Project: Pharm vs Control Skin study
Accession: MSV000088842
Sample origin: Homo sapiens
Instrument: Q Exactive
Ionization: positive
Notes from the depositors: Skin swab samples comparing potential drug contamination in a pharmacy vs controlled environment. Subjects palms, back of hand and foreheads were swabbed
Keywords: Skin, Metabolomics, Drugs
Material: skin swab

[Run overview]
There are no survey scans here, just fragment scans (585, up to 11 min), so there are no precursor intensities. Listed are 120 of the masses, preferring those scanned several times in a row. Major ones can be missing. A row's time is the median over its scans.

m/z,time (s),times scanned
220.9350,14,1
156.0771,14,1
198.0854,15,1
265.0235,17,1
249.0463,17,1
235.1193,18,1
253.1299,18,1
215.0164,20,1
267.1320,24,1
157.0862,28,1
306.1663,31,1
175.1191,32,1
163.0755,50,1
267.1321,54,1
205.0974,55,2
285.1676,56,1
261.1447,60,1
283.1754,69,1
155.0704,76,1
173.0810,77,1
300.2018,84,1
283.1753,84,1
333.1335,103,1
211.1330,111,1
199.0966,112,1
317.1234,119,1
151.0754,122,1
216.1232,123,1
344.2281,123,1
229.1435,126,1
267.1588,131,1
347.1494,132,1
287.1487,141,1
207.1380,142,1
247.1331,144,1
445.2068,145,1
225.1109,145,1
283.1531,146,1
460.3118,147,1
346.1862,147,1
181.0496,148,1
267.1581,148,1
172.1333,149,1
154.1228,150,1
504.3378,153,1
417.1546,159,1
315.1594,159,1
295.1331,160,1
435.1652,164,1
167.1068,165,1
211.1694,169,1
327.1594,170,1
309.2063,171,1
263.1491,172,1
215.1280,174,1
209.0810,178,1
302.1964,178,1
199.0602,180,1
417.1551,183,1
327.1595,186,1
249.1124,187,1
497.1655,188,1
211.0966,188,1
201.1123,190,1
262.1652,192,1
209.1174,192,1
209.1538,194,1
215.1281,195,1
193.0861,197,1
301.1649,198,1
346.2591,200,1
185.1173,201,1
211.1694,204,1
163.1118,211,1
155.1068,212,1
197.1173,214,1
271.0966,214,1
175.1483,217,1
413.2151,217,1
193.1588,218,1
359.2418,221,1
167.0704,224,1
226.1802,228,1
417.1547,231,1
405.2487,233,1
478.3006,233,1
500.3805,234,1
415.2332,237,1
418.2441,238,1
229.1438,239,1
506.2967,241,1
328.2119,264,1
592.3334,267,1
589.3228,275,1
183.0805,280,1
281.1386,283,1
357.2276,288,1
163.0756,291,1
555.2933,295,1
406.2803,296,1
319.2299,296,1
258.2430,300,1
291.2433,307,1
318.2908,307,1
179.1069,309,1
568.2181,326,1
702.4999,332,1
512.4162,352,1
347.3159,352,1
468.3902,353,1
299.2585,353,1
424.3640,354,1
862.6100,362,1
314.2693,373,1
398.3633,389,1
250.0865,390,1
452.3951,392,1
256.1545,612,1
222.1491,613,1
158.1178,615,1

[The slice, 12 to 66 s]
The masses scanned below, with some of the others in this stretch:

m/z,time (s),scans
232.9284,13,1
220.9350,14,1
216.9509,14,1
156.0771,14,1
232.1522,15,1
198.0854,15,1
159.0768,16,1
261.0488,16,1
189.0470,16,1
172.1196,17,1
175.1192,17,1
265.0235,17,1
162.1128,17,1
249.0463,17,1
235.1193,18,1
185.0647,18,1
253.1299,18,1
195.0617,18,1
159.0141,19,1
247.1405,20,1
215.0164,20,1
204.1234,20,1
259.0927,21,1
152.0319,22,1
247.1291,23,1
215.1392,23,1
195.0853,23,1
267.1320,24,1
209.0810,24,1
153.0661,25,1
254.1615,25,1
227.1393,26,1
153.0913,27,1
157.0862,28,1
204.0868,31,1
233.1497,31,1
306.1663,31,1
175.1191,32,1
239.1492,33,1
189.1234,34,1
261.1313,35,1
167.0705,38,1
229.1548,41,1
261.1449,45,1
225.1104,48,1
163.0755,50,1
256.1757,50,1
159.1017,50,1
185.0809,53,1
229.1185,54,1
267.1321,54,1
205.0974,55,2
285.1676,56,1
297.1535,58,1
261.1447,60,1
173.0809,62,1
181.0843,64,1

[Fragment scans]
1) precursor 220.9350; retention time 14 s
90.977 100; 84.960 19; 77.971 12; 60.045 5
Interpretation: Likely inorganic or metal-containing ion. Estimated probability 0.65.

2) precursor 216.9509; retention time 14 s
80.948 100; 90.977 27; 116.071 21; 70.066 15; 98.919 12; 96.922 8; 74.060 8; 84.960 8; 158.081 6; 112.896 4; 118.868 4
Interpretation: Likely inorganic or metal-containing ion. Estimated probability 0.80.

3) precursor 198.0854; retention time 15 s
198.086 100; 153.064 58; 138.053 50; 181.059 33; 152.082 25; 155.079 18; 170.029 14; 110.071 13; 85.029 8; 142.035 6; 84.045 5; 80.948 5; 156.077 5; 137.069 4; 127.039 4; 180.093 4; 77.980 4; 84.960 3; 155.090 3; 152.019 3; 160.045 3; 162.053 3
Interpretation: [M+Na]+ of C6H13N3O3, probably Citrulline, NC(=O)NCCCC(N)C(=O)O. Estimated probability 0.83. Likely class: Carboxylic acids and derivatives.
Assigned peaks: 84.045 C4H6NO+; 85.029 C4H5O2+; 110.071 C5H8N3+; 137.069 C5H10N2NaO+ (CH3NO2 lost); 138.053 C5H9NNaO2+ (CH4N2O lost); 153.064 C5H10N2NaO2+ (CH3NO lost); 155.079 C5H12N2NaO2+ (HNCO lost); 156.077 C6H10N3O2+; 181.059 C6H10N2NaO3+ (NH3 lost); 198.086 precursor
Structure candidates for C6H13N3O3 [M+Na]+, most likely first: Citrulline, NC(=O)NCCCC(N)C(=O)O 0.83; not listed 0.17

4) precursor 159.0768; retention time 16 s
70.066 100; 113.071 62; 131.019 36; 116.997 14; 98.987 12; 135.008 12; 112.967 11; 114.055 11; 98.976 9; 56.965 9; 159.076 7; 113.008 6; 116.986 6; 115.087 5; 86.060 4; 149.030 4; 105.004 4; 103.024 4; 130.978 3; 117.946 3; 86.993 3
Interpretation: Ion C6H11N2O3+, likely [M+H]+ of C6H10N2O3; structure open. Estimated probability 0.74.
Assigned peaks: 70.066 C4H8N+ (C2H3NO3 lost); 86.060 C4H8NO+ (C2H3NO2 lost); 113.071 C5H9N2O+ (CH2O2 lost); 114.055 C5H8NO2+ (CH3NO lost); 115.087 C5H11N2O+ (CO2 lost); 159.076 precursor

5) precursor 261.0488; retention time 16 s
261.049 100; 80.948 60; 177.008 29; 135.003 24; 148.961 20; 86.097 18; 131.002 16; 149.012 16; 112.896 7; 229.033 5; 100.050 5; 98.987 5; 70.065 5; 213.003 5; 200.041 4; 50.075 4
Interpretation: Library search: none. No confident formula. By mass alone: 70.065 C4H8N+.

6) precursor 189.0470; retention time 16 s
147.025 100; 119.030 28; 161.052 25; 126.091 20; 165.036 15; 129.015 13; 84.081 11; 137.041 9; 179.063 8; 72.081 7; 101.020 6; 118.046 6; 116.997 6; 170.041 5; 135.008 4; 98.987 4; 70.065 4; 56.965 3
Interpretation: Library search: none. No confident formula. Mass differences fit CO to 161.052.

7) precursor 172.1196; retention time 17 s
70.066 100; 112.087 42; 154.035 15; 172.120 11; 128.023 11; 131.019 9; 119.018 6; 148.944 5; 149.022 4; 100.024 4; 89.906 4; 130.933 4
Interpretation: Ion C6H14N5O+, likely [M+H]+ of C6H13N5O; structure open. This scan alone may not settle the call. Estimated probability 0.81.
Assigned peaks: 70.066 C4H8N+; 112.087 C5H10N3+ (CH4N2O lost); 172.120 precursor

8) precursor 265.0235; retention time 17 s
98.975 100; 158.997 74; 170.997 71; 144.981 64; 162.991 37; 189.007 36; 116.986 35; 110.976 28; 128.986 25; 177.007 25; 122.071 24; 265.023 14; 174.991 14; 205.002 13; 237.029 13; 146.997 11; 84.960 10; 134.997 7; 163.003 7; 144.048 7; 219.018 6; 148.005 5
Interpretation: Probably not a sample metabolite as such: calcium adduct ion, CaC7H13O8+. Estimated probability 0.97.

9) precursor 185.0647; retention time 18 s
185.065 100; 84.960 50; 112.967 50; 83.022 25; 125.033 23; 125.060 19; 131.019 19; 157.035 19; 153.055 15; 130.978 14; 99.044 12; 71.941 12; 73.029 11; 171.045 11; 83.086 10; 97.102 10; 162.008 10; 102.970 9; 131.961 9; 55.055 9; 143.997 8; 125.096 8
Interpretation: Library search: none. No confident formula. By mass alone: 125.096 C8H13O+, 125.060 C7H9O2+, 99.044 C5H7O2+, 97.102 C7H13+, 83.086 C6H11+, 73.029 C3H5O2+, 55.055 C4H7+.

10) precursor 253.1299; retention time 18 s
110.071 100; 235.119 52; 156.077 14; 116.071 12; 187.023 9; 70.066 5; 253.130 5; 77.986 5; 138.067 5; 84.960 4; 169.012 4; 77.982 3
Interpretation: [M+H]+ of C11H16N4O3; a weak lead is Histidylproline, NC(Cc1c[nH]cn1)C(=O)N1CCCC1C(=O)O or something close to it. Estimated probability 0.54. Likely class: Carboxylic acids and derivatives.
Assigned peaks: 70.066 C4H8N+; 110.071 C5H8N3+; 116.071 C5H10NO2+; 138.067 C6H8N3O+; 156.077 C6H10N3O2+ (C5H7NO lost); 235.119 C11H15N4O2+ (H2O lost); 253.130 precursor

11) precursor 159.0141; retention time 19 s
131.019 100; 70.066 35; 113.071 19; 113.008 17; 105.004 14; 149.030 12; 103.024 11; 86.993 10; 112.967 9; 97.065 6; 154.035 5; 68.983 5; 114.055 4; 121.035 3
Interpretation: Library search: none. No confident formula. Mass differences fit CO to 131.019, CH2O2 to 113.008.

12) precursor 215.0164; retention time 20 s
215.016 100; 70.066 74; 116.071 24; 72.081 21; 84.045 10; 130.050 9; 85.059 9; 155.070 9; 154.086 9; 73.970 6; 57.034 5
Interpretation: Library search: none. No confident formula.

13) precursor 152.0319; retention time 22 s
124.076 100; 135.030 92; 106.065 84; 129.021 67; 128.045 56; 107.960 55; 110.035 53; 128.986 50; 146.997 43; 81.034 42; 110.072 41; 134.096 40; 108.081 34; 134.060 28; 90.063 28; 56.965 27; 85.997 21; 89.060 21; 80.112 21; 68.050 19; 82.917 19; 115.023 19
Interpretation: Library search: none. No confident formula. By mass alone: 135.030 C5H3N4O+, 110.035 C4H4N3O+, 81.034 C5H5O+, 68.050 C4H6N+.

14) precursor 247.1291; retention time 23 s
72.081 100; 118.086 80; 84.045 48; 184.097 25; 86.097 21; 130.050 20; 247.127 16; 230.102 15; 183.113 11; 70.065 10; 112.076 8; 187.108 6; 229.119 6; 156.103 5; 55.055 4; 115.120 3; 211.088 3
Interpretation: [M+H]+ of C10H18N2O5; best candidate, uncertain: gamma-glutamylvaline, CC(C)C(NC(=O)CCC(N)C(=O)O)C(=O)O. Estimated probability 0.70. Likely class: Carboxylic acids and derivatives.
Assigned peaks: 70.065 C4H8N+; 72.081 C4H10N+; 84.045 C4H6NO+; 86.097 C5H12N+; 112.076 C6H10NO+; 118.086 C5H12NO2+; 130.050 C5H8NO3+; 156.103 C8H14NO2+ (C2H5NO3 lost); 183.113 C9H15N2O2+ (CH2O2 + H2O lost); 184.097 C9H14NO3+ (CH5NO2 lost); 187.108 C8H15N2O3+ (C2H4O2 lost); 229.119 C10H17N2O4+ (H2O lost); 230.102 C10H16NO5+ (NH3 lost); 247.127 precursor
Structure candidates for C10H18N2O5 [M+H]+, most likely first: gamma-glutamylvaline, CC(C)C(NC(=O)CCC(N)C(=O)O)C(=O)O 0.70; 2-amino-5-[[(1S)-1-carboxybutyl]amino]-5-oxopentanoic acid, CCCC(NC(=O)CCC(N)C(=O)O)C(=O)O 0.04; not listed 0.26

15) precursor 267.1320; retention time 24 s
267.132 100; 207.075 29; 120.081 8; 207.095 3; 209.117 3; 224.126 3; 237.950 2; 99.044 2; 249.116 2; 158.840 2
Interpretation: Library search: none. No confident formula. By mass alone: 120.081 C8H10N+, 99.044 C5H7O2+. Possible markers: 120.081 (phenylalanine immonium).

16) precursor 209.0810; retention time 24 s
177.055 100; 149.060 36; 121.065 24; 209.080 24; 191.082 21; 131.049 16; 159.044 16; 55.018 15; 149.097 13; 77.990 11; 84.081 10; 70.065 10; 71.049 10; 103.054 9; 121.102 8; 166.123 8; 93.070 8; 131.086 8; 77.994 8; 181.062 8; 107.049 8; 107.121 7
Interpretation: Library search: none. No confident formula. Mass differences fit CH4O to 177.055, C2H4O2 to 149.060. By mass alone: 149.097 C10H13O+, 131.086 C10H11+, 121.102 C9H13+, 121.065 C8H9O+, 107.049 C7H7O+, 103.054 C8H7+, 93.070 C7H9+, 71.049 C4H7O+, 70.065 C4H8N+.

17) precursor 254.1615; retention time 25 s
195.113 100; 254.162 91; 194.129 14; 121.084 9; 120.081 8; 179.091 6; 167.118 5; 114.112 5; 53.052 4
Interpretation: [M+H]+ of C11H19N5O2; a weak lead is Verpacamide A, NC(N)=NCCCC1NC(=O)C2CCCN2C1=O or something close to it. Estimated probability 0.57. Likely class: Carboxylic acids and derivatives.
Assigned peaks: 120.081 C8H10N+; 167.118 C9H15N2O+ (C2H5N3O lost); 194.129 C10H16N3O+ (CH4N2O lost); 195.113 C10H15N2O2+ (CH5N3 lost); 254.162 precursor

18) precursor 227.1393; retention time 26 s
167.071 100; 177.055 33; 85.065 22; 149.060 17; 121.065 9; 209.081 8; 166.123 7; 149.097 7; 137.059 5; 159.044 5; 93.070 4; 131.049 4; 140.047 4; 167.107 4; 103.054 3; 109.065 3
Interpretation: Best ion formula, uncertain: C11H19N2O3+. The call may need more than this one scan. Estimated probability 0.68.
Assigned peaks: 85.065 C5H9O+; 93.070 C7H9+; 121.065 C8H9O+; 131.049 C9H7O+; 137.059 C8H9O2+ (C3H10N2O lost); 149.060 C9H9O2+; 149.097 C10H13O+ (CH6N2O2 lost); 166.123 C10H16NO+ (CH3NO2 lost); 167.071 C9H11O3+ (C2H8N2 lost)

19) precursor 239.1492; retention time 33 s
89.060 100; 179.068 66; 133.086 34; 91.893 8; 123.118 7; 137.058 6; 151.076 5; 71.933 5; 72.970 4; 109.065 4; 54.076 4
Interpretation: [M+H]+ of C10H22O6; best candidate, uncertain: pentaethylene glycol, OCCOCCOCCOCCOCCO. Estimated probability 0.51.
Assigned peaks: 89.060 C4H9O2+; 109.065 C7H9O+; 123.118 C9H15+; 133.086 C6H13O3+; 151.076 C9H11O2+
Structure candidates for C10H22O6 [M+H]+, most likely first: pentaethylene glycol, OCCOCCOCCOCCOCCO 0.51; not listed 0.49

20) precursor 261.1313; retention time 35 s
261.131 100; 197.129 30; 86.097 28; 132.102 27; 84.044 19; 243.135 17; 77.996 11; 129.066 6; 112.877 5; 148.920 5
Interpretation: Appears at about the same time as scan 19, and together they fit one molecule, C10H22O6, as [M+H]+ there and [M+Na]+ here. Without that clue: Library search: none. No confident formula. By mass alone: 132.102 C6H14NO2+, 129.066 C5H9N2O2+, 86.097 C5H12N+, 84.044 C4H6NO+. Possible markers: 86.097 (leucine or isoleucine immonium), 84.044 (glutamate or glutamine fragment).

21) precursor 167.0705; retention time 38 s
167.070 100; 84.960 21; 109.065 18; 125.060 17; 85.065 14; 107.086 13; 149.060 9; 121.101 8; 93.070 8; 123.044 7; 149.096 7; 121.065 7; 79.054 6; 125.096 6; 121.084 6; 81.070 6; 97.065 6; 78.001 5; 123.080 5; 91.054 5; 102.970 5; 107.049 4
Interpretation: The ion is C9H11O3+. Possibly formed in the source. Estimated probability 1.00.
Assigned peaks: 79.054 C6H7+ (C3H4O3 lost); 81.070 C6H9+ (C3H2O3 lost); 85.065 C5H9O+ (C4H2O2 lost); 91.054 C7H7+ (C2H4O3 lost); 93.070 C7H9+ (C2H2O3 lost); 97.065 C6H9O+ (C3H2O2 lost); 107.049 C7H7O+ (C2H4O2 lost); 109.065 C7H9O+ (C2H2O2 lost); 121.065 C8H9O+ (CH2O2 lost); 123.044 C7H7O2+ (C2H4O lost); 123.080 C8H11O+ (CO2 lost); 125.060 C7H9O2+ (C2H2O lost); 149.060 C9H9O2+ (H2O lost); 167.070 precursor

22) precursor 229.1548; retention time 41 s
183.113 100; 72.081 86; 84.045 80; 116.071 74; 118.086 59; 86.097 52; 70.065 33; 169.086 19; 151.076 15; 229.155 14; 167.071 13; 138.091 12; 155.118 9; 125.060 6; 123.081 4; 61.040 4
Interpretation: Ion C11H21N2O3+, likely [M+H]+ of C11H20N2O3; structure open. Estimated probability 0.86. Likely class: Carboxylic acids and derivatives.
Assigned peaks: 70.065 C4H8N+; 72.081 C4H10N+; 84.045 C4H6NO+; 86.097 C5H12N+; 116.071 C5H10NO2+; 118.086 C5H12NO2+; 125.060 C7H9O2+; 138.091 C8H12NO+ (C3H9NO2 lost); 151.076 C9H11O2+; 155.118 C8H15N2O+ (C3H6O2 lost); 169.086 C9H13O3+ (C2H8N2 lost); 183.113 C9H15N2O2+ (C2H6O lost); 229.155 precursor

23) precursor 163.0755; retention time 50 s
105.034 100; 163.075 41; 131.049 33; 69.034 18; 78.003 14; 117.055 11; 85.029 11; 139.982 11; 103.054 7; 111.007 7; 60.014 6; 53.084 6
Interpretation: Ion C10H11O2+, likely [M+H]+ of C10H10O2; structure open. Estimated probability 0.87.
Assigned peaks: 69.034 C4H5O+ (C6H6O lost); 85.029 C4H5O2+ (C6H6 lost); 103.054 C8H7+ (C2H4O2 lost); 105.034 C7H5O+ (C3H6O lost); 131.049 C9H7O+ (CH4O lost); 163.075 precursor
Structure candidates for C10H10O2 [M+H]+, most likely first: Benzoylacetone, CC(=O)CC(=O)c1ccccc1 0.37; not listed 0.63

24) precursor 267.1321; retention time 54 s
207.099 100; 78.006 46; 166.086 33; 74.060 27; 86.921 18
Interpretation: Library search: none. No confident formula. By mass alone: 74.060 C3H8NO+.

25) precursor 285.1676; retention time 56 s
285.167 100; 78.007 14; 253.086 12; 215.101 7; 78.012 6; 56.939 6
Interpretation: Best ion formula, uncertain: C13H26NaO5+. This scan alone may not settle the call.

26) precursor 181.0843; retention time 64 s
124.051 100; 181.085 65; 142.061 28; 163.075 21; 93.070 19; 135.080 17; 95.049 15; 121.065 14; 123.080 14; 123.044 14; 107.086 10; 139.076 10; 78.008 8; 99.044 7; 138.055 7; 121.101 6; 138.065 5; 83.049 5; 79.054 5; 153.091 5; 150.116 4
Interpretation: Best ion formula, uncertain: C10H13O3+.

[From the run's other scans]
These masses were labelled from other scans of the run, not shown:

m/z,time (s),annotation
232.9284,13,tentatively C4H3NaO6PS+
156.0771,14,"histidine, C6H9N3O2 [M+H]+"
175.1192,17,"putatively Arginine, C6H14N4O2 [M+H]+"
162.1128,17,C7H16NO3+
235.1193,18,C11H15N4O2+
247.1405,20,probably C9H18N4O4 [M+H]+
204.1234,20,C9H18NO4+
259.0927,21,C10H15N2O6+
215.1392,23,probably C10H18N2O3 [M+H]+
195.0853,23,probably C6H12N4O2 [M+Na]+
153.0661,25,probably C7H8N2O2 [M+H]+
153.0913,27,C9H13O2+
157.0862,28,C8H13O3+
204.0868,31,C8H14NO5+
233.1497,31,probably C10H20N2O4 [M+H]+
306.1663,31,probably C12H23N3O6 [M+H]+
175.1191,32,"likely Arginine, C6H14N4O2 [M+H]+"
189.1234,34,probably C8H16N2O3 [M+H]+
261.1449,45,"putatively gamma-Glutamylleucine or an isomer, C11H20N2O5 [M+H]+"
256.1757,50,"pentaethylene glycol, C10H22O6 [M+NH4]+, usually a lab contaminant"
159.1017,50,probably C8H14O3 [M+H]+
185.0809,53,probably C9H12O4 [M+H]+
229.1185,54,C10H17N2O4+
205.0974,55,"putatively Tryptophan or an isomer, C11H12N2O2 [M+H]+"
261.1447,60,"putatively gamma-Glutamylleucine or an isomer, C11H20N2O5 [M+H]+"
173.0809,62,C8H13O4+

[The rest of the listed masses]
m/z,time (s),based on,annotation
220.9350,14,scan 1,probably an inorganic or metal-containing ion
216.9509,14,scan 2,probably an inorganic or metal-containing ion
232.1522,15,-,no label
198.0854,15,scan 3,"likely Citrulline, C6H13N3O3 [M+Na]+"
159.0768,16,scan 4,probably C6H10N2O3 [M+H]+
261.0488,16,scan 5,no label
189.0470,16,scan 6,no label
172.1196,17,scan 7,probably C6H13N5O [M+H]+
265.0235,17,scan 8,probably a calcium adduct ion
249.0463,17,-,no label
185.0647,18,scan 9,no label
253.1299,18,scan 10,"tentatively Histidylproline or an isomer, C11H16N4O3 [M+H]+"
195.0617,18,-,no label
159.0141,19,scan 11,no label
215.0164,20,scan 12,no label
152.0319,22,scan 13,no label
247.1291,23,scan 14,"tentatively gamma-glutamylvaline, C10H18N2O5 [M+H]+"
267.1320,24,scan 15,no label
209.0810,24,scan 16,no label
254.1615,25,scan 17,"tentatively Verpacamide A or an isomer, C11H19N5O2 [M+H]+"
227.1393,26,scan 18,tentatively C11H19N2O3+
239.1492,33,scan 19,"tentatively pentaethylene glycol, C10H22O6 [M+H]+, usually a lab contaminant"
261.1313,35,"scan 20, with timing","probably [M+Na]+ of the molecule that gives 239.1492 (tentatively pentaethylene glycol), usually a lab contaminant"
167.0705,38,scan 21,C9H11O3+
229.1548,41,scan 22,probably C11H20N2O3 [M+H]+
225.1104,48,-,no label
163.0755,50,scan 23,probably C10H10O2 [M+H]+
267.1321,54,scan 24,no label
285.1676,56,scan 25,tentatively C13H26NaO5+
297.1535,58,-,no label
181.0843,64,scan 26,tentatively C10H13O3+

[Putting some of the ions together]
- At 33 s, 2 masses probably come from one molecule, tentatively pentaethylene glycol (C10H22O6), usually a lab contaminant: 239.1492 [M+H]+ and 261.1313 [M+Na]+.